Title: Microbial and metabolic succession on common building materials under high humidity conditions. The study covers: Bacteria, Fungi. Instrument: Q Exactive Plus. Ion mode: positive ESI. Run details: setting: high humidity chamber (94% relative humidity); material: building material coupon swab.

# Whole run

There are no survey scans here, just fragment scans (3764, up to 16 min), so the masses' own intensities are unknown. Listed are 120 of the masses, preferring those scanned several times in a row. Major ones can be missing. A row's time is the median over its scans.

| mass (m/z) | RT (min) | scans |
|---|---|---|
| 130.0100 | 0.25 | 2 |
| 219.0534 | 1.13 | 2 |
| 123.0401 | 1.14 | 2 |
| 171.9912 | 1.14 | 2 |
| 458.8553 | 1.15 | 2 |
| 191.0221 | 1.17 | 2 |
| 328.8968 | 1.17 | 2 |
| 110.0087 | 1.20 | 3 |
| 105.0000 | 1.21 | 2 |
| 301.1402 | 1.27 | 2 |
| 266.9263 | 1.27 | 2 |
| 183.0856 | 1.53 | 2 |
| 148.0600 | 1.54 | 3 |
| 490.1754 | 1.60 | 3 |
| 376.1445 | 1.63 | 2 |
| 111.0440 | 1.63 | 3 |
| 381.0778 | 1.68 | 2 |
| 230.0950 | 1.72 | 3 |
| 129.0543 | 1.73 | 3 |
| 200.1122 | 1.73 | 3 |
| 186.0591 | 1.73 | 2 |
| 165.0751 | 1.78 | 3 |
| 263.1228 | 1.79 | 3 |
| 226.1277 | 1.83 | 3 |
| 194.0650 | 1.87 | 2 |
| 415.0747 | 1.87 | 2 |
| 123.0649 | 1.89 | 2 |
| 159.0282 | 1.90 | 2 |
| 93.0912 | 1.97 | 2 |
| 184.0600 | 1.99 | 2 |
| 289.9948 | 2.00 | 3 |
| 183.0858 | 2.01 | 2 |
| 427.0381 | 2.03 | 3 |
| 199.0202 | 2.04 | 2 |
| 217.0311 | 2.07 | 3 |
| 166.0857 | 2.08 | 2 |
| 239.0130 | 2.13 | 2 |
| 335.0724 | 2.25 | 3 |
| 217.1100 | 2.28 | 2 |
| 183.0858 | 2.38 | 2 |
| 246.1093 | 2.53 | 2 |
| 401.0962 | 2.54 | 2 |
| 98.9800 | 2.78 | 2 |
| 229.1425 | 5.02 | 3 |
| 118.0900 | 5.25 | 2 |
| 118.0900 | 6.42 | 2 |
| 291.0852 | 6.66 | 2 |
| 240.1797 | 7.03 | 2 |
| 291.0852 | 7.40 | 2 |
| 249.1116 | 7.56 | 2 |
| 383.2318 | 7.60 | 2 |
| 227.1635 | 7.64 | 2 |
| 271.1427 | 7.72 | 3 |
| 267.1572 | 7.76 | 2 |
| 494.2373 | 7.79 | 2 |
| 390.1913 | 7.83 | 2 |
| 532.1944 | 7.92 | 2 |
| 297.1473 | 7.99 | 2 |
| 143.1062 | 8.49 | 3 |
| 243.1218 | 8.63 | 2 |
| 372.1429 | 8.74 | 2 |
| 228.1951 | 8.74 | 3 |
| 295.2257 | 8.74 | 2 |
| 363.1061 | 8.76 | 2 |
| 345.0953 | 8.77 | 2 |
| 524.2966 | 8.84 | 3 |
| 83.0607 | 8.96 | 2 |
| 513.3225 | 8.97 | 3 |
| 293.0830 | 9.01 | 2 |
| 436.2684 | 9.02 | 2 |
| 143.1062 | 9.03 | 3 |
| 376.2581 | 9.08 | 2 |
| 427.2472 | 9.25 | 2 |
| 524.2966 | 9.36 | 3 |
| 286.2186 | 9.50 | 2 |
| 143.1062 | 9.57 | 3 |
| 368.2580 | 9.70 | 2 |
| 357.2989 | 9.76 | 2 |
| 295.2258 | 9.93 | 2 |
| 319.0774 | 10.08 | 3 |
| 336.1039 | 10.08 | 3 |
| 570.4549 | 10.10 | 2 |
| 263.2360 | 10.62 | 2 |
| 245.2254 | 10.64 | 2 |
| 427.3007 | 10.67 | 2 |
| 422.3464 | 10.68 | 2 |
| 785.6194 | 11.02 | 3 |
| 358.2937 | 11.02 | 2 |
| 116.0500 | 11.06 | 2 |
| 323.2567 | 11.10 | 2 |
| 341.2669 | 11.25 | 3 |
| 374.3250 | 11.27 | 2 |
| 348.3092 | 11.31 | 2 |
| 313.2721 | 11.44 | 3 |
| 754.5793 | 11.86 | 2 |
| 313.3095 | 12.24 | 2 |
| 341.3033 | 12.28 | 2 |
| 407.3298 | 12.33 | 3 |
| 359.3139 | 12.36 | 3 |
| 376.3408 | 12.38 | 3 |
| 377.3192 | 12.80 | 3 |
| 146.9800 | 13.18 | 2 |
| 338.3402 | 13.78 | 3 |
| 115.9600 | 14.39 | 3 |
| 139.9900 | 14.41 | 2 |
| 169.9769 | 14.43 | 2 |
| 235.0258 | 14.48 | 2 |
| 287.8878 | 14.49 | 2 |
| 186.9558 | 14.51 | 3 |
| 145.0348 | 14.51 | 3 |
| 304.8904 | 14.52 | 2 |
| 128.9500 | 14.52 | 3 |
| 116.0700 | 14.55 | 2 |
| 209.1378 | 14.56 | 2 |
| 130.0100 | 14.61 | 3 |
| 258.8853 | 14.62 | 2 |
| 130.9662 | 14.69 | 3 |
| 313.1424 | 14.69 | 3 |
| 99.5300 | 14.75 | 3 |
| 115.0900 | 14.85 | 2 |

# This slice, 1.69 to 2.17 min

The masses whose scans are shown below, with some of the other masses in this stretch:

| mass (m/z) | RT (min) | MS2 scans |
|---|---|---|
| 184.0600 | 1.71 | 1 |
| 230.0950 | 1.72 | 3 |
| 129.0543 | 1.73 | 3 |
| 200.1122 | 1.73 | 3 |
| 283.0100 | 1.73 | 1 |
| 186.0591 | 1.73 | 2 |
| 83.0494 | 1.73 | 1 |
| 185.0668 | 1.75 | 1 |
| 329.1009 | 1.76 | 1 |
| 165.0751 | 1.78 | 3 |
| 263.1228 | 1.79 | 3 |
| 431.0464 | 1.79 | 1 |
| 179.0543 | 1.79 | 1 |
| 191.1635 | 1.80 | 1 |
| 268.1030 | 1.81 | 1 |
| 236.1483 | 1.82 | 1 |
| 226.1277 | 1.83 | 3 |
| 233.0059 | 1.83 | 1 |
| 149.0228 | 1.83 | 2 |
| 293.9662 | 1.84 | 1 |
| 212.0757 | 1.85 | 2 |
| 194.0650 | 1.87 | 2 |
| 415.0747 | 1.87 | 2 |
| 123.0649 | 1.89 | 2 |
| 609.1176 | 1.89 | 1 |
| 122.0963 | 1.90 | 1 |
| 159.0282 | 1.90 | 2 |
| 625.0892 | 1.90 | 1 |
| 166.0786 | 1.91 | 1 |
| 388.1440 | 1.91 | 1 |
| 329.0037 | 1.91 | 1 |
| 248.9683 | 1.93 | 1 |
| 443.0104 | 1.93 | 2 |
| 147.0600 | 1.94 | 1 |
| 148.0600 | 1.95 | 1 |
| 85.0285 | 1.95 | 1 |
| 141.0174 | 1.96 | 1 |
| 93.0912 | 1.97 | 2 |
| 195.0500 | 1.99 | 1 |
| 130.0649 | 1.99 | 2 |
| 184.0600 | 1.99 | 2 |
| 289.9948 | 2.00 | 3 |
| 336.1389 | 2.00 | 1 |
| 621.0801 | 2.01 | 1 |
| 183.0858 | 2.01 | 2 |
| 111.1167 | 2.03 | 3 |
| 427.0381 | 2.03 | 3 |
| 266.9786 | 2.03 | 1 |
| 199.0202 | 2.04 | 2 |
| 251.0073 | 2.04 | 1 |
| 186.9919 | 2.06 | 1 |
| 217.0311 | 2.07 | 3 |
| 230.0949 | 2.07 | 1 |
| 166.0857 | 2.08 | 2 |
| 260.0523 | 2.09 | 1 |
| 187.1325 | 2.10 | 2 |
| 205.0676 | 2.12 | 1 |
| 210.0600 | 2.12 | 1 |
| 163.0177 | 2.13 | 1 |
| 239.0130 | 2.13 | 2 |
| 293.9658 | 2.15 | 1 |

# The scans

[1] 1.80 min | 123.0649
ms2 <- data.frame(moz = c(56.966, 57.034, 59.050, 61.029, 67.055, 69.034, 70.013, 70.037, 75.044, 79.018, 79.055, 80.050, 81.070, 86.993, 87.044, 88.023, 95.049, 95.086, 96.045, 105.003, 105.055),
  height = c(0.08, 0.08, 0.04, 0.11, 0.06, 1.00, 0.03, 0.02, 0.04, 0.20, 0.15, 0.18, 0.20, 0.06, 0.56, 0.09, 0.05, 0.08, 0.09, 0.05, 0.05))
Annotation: Neutral losses: 2 H2O to 87.044, 3 H2O to 69.034. Formula candidates: C4H11O4+, score 0.84. If right, neutral C4H10O4, [M+H]+. If C4H11O4+: assigned product ions: 105.055 C4H9O3+, 87.044 C4H7O2+, 75.044 C3H7O2+, 69.034 C4H5O+, 61.029 C2H5O2+, 59.050 C3H7O+, 57.034 C3H5O+. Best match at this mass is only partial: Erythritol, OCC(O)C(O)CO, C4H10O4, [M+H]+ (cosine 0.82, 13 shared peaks).

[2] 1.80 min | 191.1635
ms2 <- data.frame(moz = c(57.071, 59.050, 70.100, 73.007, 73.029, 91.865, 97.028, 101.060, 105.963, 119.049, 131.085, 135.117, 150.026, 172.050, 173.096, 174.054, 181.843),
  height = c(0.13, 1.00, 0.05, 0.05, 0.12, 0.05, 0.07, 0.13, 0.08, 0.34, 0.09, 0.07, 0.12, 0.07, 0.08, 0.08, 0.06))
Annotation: Ion C10H23O3+, likely [M+H]+ of C10H22O3; structure open. Estimated probability 0.89.
Assigned peaks: 101.060: C5H9O2+; 73.029: C3H5O2+; 59.050: C3H7O+; 57.071: C4H9+

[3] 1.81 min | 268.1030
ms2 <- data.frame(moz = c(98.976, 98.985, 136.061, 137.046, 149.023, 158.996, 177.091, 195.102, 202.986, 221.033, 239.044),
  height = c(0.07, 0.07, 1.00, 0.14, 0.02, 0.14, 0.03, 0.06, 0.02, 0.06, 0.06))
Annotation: [M+H]+ of C10H13N5O4; a weak lead is Adenosine, Nc1ncnc2c1ncn2C1OC(CO)C(O)C1O or something close to it. Estimated probability 0.53.
Chance of each structure for C10H13N5O4 [M+H]+: 33% Adenosine, Nc1ncnc2c1ncn2C1OC(CO)C(O)C1O; 4% 2-(hydroxymethyl)-5-(2-imino-1H-purin-9-yl)oxolane-3,4-diol, N=c1nc2c(c[nH]1)ncn2C1OC(CO)C(O)C1O; 3% 2-(6-aminopurin-9-yl)oxane-3,4,5-triol, Nc1ncnc2c1ncn2C1OCC(O)C(O)C1O; 60% other
Assigned peaks: 137.046: C5H5N4O+; 136.061: C5H6N5+

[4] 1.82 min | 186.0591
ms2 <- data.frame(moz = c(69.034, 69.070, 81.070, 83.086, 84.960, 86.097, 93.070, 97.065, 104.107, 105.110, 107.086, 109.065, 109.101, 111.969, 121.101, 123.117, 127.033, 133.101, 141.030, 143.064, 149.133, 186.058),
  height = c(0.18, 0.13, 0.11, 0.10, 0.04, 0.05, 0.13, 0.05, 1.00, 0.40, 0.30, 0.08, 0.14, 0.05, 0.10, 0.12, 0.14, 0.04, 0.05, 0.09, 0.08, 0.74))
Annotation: By mass alone: 109.065 C7H9O+, 107.086 C8H11+, 97.065 C6H9O+, 93.070 C7H9+, 83.086 C6H11+, 81.070 C6H9+, 69.070 C5H9+, 69.034 C4H5O+. No confident formula. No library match.

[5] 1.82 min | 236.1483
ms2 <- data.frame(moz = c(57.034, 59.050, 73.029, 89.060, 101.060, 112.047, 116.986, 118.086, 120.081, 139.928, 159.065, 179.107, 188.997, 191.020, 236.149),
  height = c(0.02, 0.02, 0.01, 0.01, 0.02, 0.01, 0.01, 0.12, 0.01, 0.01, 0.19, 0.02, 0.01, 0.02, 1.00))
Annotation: Ion C10H22NO5+, likely [M]+ of C10H22NO5; structure open. This scan alone may not settle the call. Estimated probability 0.84.
Chance of each structure for C10H22NO5 [M]+: 16% C[N+](C)(C)CC(=O)OCC(CO)(CO)CO (in silico); 84% other
Assigned peaks: 236.149: C10H22NO5+ precursor; 159.065: C7H11O4+; 120.081: C8H10N+; 118.086: C5H12NO2+; 101.060: C5H9O2+; 89.060: C4H9O2+; 73.029: C3H5O2+; 59.050: C3H7O+; 57.034: C3H5O+

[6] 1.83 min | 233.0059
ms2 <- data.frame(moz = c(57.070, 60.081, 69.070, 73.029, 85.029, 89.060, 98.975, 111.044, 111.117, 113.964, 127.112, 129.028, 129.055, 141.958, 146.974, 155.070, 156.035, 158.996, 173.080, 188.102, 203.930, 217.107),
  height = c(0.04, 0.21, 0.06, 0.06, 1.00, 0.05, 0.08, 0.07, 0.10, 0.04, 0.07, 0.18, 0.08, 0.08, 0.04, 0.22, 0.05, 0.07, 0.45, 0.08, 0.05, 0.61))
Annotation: By mass alone: 73.029 C3H5O2+. No confident formula. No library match.

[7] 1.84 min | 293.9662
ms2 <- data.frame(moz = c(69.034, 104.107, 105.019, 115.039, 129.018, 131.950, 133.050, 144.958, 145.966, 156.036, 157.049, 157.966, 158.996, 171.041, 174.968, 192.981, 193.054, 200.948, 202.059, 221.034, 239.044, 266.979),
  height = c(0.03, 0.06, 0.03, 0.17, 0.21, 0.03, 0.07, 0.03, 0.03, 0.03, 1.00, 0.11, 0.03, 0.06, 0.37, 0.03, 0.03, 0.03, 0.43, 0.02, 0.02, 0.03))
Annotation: No confident formula. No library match.

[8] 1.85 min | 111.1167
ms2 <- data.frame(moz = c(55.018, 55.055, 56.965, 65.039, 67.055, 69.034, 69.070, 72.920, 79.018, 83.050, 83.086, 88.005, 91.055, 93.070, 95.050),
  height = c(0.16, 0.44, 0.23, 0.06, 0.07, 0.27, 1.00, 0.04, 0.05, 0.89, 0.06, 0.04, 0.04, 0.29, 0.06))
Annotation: Tentative composition C8H15+.

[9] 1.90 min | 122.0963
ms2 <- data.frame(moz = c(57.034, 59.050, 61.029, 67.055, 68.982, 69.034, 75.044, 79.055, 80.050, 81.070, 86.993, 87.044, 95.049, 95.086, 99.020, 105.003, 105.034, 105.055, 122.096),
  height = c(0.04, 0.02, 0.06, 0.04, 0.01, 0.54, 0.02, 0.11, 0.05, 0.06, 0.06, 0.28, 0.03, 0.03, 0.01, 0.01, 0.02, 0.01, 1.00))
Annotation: Tentative composition C8H12N+.

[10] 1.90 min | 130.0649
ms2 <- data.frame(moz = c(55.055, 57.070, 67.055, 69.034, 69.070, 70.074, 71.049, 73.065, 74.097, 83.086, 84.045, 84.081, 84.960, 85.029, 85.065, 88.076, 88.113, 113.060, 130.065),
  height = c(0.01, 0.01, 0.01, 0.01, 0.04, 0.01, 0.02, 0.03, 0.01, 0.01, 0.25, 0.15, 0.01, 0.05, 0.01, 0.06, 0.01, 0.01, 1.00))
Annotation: By mass alone: 73.065 C4H9O+, 69.070 C5H9+, 55.055 C4H7+. No confident formula. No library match.

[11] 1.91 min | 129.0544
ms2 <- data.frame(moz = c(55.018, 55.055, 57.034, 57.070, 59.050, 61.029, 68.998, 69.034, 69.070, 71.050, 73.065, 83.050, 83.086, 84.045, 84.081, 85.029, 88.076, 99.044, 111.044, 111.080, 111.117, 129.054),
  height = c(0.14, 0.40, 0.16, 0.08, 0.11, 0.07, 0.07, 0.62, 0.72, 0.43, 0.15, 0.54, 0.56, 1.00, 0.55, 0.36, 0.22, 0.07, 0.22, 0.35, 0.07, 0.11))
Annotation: Neutral losses: H2O to 111.044, CH2O2 to 83.050, C2H4O2 to 69.034, C2H2O3 to 55.055. By mass alone: 111.044 C6H7O2+, 99.044 C5H7O2+, 85.029 C4H5O2+, 84.045 C4H6NO+, 83.050 C5H7O+, 73.065 C4H9O+, 71.050 C4H7O+, 69.070 C5H9+, 69.034 C4H5O+, 61.029 C2H5O2+, 59.050 C3H7O+, 57.070 C4H9+, 57.034 C3H5O+, 55.055 C4H7+, 55.018 C3H3O+. Possible markers: 84.045 (glutamate or glutamine fragment). No confident formula. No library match.

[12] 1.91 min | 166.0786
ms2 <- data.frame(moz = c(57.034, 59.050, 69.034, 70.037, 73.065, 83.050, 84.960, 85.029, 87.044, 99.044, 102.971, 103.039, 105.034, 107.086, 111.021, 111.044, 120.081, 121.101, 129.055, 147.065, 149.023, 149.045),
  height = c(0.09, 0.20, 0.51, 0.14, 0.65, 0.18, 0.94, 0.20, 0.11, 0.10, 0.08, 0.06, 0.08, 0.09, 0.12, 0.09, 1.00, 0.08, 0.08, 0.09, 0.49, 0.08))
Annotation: No confident formula. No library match.

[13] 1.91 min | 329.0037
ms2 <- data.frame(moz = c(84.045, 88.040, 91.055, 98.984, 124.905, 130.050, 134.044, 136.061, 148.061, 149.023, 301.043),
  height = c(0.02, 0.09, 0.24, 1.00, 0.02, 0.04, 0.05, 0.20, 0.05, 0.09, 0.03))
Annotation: By mass alone: 91.055 C7H7+, 88.040 C3H6NO2+. Possible markers: 91.055 (benzyl or tropylium). No confident formula. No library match.

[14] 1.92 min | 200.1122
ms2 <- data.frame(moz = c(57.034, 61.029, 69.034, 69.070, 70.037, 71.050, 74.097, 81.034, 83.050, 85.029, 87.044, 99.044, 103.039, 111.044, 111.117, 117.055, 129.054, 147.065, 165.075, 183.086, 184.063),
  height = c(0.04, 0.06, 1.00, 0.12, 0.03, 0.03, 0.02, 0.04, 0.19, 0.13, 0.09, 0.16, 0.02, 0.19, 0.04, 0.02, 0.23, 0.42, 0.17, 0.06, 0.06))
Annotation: Tentative: Mannitol (C6H14O6, [M+NH4]+), OCC(O)C(O)C(O)C(O)CO, or a close isomer. Belongs to Organic oxygen compounds / Organooxygen compounds.
Assigned peaks: 183.086: C6H15O6+ (loss of NH3); 165.075: C6H13O5+ (loss of H2O + NH3); 147.065: C6H11O4+ (loss of 2 H2O + NH3); 129.054: C6H9O3+; 117.055: C5H9O3+; 111.044: C6H7O2+; 103.039: C4H7O3+; 99.044: C5H7O2+; 87.044: C4H7O2+; 85.029: C4H5O2+; 83.050: C5H7O+; 81.034: C5H5O+; 71.050: C4H7O+; 69.034: C4H5O+; 61.029: C2H5O2+; 57.034: C3H5O+

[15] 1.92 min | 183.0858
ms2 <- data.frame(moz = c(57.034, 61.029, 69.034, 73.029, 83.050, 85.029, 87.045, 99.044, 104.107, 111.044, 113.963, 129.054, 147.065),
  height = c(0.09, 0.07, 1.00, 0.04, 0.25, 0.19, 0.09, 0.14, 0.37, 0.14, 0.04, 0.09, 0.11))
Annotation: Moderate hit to Mannitol, OCC(O)C(O)C(O)C(O)CO; C6H14O6 as [M+H]+. The formula is firmer than the structure. Class: Organic oxygen compounds / Organooxygen compounds.
Assigned peaks: 147.065: C6H11O4+ (loss of 2 H2O); 129.054: C6H9O3+ (loss of 3 H2O); 111.044: C6H7O2+; 99.044: C5H7O2+; 87.045: C4H7O2+; 85.029: C4H5O2+; 83.050: C5H7O+; 73.029: C3H5O2+; 69.034: C4H5O+; 61.029: C2H5O2+; 57.034: C3H5O+

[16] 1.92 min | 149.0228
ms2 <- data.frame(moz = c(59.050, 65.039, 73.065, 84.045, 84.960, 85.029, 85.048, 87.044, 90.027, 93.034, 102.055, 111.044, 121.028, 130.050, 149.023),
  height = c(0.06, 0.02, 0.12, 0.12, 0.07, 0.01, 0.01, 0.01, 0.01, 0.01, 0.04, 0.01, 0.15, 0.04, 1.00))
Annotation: Tentative composition C8H5O3+.

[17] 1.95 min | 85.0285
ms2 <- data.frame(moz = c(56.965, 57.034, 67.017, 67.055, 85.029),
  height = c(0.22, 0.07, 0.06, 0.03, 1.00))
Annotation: Composition C4H5O2+; not identified further. This scan alone may not settle the call.

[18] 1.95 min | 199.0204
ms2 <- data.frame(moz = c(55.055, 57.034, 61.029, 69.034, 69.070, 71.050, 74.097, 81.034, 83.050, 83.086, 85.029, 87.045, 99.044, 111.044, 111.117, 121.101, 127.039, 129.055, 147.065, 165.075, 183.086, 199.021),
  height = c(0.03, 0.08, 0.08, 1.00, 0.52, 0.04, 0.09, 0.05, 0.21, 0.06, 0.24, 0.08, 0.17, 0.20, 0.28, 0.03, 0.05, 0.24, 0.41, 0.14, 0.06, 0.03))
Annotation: Composition C6H8NaO6+; not identified further. This ion alone may not settle the call. Estimated probability 0.96.
Assigned peaks: 199.021: C6H8NaO6+ precursor; 87.045: C4H7O2+; 85.029: C4H5O2+; 81.034: C5H5O+; 71.050: C4H7O+; 69.034: C4H5O+; 61.029: C2H5O2+; 57.034: C3H5O+

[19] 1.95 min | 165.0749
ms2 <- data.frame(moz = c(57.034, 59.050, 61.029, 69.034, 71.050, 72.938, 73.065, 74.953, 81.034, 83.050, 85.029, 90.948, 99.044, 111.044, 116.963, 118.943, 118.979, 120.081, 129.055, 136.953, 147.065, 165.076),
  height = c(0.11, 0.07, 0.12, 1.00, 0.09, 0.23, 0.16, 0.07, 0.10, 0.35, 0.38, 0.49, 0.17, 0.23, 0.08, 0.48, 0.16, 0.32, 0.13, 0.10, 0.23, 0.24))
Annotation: Comes out with scan 14, and together they fit one molecule, C6H14O6, as [M+NH4]+ there and [M+H-H2O]+ here. Without that clue: Neutral losses: H2O to 147.065, 2 H2O to 129.055, 3 H2O to 111.044. By mass alone: 99.044 C5H7O2+, 73.065 C4H9O+, 71.050 C4H7O+, 61.029 C2H5O2+, 59.050 C3H7O+, 57.034 C3H5O+. No confident formula. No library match.

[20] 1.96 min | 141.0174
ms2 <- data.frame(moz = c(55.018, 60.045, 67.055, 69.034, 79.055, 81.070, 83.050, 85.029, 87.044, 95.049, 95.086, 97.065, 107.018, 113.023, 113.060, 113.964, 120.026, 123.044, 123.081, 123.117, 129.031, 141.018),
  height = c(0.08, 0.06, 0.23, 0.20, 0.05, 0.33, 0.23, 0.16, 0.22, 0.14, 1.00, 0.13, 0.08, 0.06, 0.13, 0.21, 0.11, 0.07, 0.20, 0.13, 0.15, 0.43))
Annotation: Tentative composition C6H5O4+. Some main peaks are unassigned, so the spectrum may be mixed.

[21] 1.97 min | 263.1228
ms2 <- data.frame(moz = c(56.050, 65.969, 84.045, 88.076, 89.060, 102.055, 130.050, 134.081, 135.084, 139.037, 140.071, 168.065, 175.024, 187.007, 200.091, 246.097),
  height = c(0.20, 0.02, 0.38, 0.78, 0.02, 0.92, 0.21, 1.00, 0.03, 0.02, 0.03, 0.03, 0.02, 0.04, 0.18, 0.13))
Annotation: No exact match. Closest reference: Gamma-Glutamylalanine, CC(NC(=O)CCC(N)C(=O)O)C(=O)O ([M+H]+ 219.0975), shifted by +44.0262 (+C2H4O). (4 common, 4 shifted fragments) Ion C10H19N2O6+, neutral C10H18N2O6. The link is tentative.
Assigned peaks: 246.097: C10H16NO6+ (loss of NH3); 200.091: C9H14NO4+ (loss of CH5NO2); 134.081: C5H12NO3+; 130.050: C5H8NO3+; 102.055: C4H8NO2+; 88.076: C4H10NO+; 84.045: C4H6NO+; 56.050: C3H6N+

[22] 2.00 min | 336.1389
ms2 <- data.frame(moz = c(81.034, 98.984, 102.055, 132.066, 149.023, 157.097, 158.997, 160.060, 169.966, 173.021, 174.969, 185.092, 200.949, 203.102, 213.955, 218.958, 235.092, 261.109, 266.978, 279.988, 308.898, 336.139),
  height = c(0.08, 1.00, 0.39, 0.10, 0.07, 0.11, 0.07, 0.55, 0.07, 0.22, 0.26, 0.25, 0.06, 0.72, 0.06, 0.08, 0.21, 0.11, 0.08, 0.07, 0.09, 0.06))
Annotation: Composition C12H22N3O8+; not identified further. Estimated probability 1.00. Likely class: Carboxylic acids and derivatives.
Assigned peaks: 336.139: C12H22N3O8+ precursor; 261.109: C10H17N2O6+ (loss of C2H5NO2); 235.092: C8H15N2O6+; 203.102: C8H15N2O4+; 185.092: C8H13N2O3+; 160.060: C6H10NO4+; 157.097: C7H13N2O2+; 149.023: C8H5O3+; 132.066: C5H10NO3+; 102.055: C4H8NO2+; 81.034: C5H5O+

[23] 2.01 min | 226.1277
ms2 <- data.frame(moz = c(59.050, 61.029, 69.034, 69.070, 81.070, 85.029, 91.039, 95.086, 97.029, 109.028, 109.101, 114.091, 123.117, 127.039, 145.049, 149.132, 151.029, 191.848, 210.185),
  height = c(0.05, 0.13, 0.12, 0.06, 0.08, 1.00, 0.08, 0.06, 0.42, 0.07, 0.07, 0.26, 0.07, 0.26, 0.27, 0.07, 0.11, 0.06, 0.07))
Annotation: Composition C8H20NO6+; not identified further. Estimated probability 1.00. Likely class: Organooxygen compounds.
Assigned peaks: 145.049: C6H9O4+; 127.039: C6H7O3+; 109.028: C6H5O2+; 97.029: C5H5O2+; 95.086: C7H11+; 91.039: C3H7O3+; 85.029: C4H5O2+; 81.070: C6H9+; 69.070: C5H9+; 69.034: C4H5O+; 61.029: C2H5O2+; 59.050: C3H7O+

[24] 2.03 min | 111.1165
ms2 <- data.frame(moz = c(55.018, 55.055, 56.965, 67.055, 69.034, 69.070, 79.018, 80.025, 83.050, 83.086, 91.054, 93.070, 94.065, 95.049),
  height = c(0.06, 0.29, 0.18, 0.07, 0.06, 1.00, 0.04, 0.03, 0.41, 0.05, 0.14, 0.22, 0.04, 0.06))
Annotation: Composition C8H15+; not identified further. Estimated probability 1.00.
Assigned peaks: 83.086: C6H11+ (loss of C2H4); 69.070: C5H9+ (loss of C3H6); 67.055: C5H7+ (loss of C3H8); 55.055: C4H7+ (loss of C4H8)

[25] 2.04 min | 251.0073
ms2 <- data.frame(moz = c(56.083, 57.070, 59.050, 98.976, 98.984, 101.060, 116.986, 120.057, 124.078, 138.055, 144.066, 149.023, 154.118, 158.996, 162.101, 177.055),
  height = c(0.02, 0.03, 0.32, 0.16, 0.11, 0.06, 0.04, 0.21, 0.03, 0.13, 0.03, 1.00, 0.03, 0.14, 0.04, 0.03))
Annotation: By mass alone: 59.050 C3H7O+. Formula candidates: C10H9ClNaO4+, score 0.11. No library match.

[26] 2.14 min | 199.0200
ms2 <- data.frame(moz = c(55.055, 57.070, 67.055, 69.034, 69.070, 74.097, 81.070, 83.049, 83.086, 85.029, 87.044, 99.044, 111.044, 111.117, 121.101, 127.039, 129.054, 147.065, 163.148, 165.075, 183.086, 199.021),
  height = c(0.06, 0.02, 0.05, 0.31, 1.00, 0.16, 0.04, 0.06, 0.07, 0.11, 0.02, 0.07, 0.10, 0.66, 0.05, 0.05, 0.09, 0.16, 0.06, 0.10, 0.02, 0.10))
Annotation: Tentative composition C6H8NaO6+. This ion alone may not settle the call. Some main peaks are unassigned, so the spectrum may be mixed.

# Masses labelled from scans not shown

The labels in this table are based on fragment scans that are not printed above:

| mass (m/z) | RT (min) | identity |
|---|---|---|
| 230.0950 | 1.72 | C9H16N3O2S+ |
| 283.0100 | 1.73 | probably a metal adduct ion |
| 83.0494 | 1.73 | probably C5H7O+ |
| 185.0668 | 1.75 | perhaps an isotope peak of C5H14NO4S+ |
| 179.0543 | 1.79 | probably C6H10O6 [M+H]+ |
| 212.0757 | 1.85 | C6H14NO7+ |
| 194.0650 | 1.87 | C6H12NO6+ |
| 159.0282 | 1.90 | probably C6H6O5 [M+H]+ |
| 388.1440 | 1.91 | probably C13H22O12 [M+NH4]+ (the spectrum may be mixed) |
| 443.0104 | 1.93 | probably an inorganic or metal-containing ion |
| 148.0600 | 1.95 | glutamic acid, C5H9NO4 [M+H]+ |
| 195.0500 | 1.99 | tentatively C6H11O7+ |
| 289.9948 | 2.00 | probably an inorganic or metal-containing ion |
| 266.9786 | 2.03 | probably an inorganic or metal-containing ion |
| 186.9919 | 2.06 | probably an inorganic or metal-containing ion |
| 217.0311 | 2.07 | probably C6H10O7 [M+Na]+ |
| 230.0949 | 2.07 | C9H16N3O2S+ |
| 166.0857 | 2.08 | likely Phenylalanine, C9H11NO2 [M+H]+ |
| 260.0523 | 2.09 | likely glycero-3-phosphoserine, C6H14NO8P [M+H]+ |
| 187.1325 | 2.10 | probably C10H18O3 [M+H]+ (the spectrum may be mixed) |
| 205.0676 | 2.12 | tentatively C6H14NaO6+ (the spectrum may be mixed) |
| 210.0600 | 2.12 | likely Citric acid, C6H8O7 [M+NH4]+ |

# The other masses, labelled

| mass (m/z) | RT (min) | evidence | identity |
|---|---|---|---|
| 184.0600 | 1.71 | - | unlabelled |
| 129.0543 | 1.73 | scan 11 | unlabelled |
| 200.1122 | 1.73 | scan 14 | tentatively Mannitol or an isomer, C6H14O6 [M+NH4]+ |
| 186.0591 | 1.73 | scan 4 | unlabelled |
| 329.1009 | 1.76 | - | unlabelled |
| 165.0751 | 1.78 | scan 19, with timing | probably [M+H-H2O]+ of the molecule that gives 200.1122 (tentatively Mannitol or an isomer) |
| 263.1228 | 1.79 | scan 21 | probably C10H18N2O6 [M+H]+ |
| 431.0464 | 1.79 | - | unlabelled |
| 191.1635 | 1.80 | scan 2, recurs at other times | probably C10H22O3 [M+H]+ (perhaps background, or a peak's tail) |
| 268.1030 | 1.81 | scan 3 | tentatively Adenosine or an isomer, C10H13N5O4 [M+H]+ |
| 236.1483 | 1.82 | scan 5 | probably C10H22NO5 [M]+ |
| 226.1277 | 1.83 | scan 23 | C8H20NO6+ |
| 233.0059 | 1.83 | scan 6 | unlabelled |
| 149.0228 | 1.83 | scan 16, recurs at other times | tentatively C8H5O3+ (perhaps background, or a peak's tail) |
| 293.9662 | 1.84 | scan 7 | unlabelled |
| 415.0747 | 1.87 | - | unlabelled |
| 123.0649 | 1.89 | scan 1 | unlabelled |
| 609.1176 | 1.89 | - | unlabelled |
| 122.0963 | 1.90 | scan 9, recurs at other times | tentatively C8H12N+ (perhaps background, or a peak's tail) |
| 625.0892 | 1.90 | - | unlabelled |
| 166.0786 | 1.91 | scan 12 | unlabelled |
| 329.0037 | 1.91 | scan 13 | unlabelled |
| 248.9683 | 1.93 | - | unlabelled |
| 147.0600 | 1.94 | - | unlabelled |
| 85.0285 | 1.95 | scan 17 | probably C4H5O2+ |
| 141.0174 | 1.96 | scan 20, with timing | probably [M+H-H2O]+ of the molecule that gives 159.0282 (C6H6O5) |
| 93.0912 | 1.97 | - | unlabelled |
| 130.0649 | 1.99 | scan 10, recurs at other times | unlabelled (perhaps background, or a peak's tail) |
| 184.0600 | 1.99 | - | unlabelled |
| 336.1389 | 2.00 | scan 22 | C12H22N3O8+ |
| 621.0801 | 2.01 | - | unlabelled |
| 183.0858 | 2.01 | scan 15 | tentatively Mannitol or an isomer, C6H14O6 [M+H]+ |
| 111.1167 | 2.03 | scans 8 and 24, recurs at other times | tentatively C8H15+ (perhaps background, or a peak's tail) |
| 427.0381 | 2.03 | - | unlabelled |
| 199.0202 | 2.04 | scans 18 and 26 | probably C6H8NaO6+ |
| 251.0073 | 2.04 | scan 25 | unlabelled |
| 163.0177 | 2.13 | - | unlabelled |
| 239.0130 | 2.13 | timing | probably [M+2Na-H]+ of the molecule that gives 217.0311 (C6H10O7) |
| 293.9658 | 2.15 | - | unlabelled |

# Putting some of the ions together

- At 1.73 min, 2 masses probably come from one molecule, tentatively Mannitol or an isomer (C6H14O6): 200.1122 [M+NH4]+ and 165.0751 [M+H-H2O]+.
- At 1.90 min, 2 masses probably come from one molecule, C6H6O5: 159.0282 [M+H]+ and 141.0174 [M+H-H2O]+.
- At 2.07 min, 2 masses probably come from one molecule, C6H10O7: 217.0311 [M+Na]+ and 239.0130 [M+2Na-H]+.